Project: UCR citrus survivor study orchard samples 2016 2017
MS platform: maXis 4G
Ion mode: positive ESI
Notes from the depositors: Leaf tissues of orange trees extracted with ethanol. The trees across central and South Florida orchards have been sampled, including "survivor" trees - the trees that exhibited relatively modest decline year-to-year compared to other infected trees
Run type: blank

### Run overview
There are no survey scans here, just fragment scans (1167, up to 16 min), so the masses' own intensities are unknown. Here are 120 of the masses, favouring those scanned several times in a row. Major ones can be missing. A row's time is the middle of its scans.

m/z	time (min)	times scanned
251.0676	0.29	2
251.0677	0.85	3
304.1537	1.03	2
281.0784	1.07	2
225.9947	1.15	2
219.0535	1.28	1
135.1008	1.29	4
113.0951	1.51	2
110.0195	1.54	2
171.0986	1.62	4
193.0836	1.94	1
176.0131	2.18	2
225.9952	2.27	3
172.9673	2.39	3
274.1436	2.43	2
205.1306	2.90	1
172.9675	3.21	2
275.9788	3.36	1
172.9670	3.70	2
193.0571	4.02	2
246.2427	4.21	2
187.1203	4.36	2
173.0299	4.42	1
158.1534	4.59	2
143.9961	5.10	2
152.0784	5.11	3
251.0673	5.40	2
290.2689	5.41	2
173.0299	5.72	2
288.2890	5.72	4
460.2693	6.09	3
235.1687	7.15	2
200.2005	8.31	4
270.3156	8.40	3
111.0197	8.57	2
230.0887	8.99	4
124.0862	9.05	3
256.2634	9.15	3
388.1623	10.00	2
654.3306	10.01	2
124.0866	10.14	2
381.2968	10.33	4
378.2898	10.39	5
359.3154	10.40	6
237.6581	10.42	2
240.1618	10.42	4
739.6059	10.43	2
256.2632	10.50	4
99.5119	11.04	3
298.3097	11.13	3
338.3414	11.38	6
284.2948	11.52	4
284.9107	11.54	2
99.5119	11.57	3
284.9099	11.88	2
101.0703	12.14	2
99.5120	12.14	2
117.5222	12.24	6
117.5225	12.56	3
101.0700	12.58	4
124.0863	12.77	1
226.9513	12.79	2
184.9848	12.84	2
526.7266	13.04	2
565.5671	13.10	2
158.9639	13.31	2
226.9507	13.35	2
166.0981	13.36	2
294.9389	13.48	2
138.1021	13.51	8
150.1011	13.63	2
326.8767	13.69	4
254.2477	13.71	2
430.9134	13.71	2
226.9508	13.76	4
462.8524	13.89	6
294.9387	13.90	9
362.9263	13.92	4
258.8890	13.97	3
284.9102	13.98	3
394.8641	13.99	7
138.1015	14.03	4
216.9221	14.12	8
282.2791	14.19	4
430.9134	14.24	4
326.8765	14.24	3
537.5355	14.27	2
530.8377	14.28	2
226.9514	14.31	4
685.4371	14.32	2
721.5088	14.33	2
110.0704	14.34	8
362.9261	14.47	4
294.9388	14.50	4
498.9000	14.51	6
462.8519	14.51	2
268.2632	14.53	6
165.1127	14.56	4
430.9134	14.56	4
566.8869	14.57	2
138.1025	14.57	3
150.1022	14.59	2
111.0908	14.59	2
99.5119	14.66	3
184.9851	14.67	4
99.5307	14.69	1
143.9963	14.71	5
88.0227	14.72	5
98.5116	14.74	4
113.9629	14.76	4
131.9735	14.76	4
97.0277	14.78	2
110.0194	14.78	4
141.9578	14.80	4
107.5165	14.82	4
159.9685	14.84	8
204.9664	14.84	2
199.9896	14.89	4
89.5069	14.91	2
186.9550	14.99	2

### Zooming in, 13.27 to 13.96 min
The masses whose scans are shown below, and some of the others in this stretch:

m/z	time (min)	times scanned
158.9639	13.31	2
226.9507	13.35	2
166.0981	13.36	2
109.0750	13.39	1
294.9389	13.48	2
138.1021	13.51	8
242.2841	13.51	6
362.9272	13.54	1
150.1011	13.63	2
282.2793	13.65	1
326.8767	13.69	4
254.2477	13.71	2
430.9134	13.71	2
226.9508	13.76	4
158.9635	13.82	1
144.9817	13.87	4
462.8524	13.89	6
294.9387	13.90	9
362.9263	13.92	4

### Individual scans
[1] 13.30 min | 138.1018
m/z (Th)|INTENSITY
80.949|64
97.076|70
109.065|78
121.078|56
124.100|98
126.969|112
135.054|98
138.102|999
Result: Ion formula probably C7H12N3+. A better scan would help confirm this.

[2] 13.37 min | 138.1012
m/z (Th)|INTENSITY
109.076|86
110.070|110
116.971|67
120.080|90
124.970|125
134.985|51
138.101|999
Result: Ion formula probably C7H12N3+. A better scan would help confirm this.

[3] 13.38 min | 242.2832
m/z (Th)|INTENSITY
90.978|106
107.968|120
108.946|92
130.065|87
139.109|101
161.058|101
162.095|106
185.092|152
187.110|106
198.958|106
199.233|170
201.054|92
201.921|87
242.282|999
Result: Ion formula probably C16H36N+. A better scan would help confirm this.

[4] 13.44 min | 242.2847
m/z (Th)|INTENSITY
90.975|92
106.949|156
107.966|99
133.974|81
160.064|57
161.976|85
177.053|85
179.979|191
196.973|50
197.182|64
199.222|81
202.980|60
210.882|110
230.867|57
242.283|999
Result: Ion formula probably C16H36N+.

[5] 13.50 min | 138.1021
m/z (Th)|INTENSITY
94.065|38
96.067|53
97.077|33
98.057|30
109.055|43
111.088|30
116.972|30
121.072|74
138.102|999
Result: Ion formula probably C7H12N3+.

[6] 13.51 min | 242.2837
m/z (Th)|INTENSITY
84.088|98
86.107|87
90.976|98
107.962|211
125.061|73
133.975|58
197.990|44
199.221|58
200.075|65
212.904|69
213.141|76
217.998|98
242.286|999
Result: Ion formula probably C16H36N+.

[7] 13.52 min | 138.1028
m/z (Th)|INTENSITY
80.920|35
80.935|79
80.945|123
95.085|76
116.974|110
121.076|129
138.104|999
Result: Ion formula probably C7H12N3+.

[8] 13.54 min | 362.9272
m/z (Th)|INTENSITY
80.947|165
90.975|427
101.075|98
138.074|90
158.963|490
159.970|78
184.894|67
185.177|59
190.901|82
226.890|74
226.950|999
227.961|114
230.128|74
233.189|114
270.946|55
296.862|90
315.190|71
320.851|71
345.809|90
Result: Likely salt cluster ion. A better scan would help confirm this.

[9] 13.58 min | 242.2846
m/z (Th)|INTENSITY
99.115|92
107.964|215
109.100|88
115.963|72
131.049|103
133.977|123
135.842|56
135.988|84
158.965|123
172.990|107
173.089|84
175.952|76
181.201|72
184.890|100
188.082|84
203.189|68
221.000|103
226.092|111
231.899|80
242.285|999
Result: Ion formula probably C16H36N+.

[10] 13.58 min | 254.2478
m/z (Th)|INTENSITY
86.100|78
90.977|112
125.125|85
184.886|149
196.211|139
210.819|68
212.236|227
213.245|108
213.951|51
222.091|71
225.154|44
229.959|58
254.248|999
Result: Ion formula probably C16H32NO+. A better scan would help confirm this.

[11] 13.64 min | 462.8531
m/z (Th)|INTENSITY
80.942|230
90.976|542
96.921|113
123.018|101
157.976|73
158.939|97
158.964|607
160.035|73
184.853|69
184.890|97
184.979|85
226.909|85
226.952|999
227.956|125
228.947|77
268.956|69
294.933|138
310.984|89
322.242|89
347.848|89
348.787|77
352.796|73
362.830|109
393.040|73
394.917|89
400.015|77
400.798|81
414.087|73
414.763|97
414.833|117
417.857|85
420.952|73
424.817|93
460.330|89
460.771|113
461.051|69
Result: Ion formula probably C17H7BrCl2KO4+. A better scan would help confirm this. Much of the strong signal is not assigned to this ion.

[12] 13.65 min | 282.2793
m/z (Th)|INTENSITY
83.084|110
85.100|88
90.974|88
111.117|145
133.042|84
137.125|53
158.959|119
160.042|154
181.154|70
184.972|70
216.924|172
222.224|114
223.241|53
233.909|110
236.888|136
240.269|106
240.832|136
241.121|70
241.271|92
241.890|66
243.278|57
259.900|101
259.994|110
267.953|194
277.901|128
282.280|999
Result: Ion formula probably C18H36NO+.

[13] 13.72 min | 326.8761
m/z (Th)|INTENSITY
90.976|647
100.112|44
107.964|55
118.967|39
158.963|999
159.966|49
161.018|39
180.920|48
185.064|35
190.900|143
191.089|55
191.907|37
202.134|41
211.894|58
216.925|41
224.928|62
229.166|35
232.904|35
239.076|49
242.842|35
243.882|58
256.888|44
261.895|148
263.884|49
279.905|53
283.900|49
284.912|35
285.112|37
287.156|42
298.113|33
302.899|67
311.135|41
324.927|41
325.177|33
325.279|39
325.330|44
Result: Likely inorganic or metal-containing ion. A better scan would help confirm this.

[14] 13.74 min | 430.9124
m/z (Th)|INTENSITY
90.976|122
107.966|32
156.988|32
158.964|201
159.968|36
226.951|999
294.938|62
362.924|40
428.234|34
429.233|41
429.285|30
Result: Likely salt cluster ion.

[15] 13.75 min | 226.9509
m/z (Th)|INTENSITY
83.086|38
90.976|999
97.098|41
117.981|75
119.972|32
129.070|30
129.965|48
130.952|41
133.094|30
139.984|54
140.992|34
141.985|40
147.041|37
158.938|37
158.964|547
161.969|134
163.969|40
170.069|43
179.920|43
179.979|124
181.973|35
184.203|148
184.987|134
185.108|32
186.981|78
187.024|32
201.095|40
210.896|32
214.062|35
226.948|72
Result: Likely salt cluster ion.

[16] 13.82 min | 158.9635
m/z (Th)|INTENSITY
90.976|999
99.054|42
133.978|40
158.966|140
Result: Likely salt cluster ion.

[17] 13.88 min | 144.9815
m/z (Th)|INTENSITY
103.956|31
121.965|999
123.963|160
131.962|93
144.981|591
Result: Likely inorganic or metal-containing ion.

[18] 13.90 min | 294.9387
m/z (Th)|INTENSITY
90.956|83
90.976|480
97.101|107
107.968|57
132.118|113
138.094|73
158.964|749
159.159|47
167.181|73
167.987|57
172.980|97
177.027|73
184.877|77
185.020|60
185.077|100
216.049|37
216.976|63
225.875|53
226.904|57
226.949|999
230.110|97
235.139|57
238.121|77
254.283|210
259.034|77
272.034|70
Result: Likely salt cluster ion.

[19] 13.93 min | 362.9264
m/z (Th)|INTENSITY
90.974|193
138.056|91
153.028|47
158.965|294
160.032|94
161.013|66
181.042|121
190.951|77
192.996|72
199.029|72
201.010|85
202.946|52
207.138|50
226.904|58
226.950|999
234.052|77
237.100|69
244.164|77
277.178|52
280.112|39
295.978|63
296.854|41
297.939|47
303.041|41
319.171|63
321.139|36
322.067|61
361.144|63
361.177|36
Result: Likely salt cluster ion. A better scan would help confirm this.

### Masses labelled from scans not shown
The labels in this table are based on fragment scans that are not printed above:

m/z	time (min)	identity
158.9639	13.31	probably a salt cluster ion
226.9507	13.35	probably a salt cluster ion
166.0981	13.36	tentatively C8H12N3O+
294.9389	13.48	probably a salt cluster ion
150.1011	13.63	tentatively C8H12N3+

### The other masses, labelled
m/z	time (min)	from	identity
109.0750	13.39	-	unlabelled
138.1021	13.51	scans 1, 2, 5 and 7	tentatively C7H12N3+
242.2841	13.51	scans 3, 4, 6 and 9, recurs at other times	tentatively C16H36N+ (perhaps background, or a peak's tail)
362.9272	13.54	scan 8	probably a salt cluster ion
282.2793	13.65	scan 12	tentatively C18H36NO+
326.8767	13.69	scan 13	probably an inorganic or metal-containing ion
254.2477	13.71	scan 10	tentatively C16H32NO+
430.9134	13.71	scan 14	probably a salt cluster ion
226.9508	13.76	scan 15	probably a salt cluster ion
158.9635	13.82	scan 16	probably a salt cluster ion
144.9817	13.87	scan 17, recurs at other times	probably an inorganic or metal-containing ion (perhaps background, or a peak's tail)
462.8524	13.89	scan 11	tentatively C17H7BrCl2KO4+ (the spectrum may be mixed)
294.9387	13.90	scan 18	probably a salt cluster ion
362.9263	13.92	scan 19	probably a salt cluster ion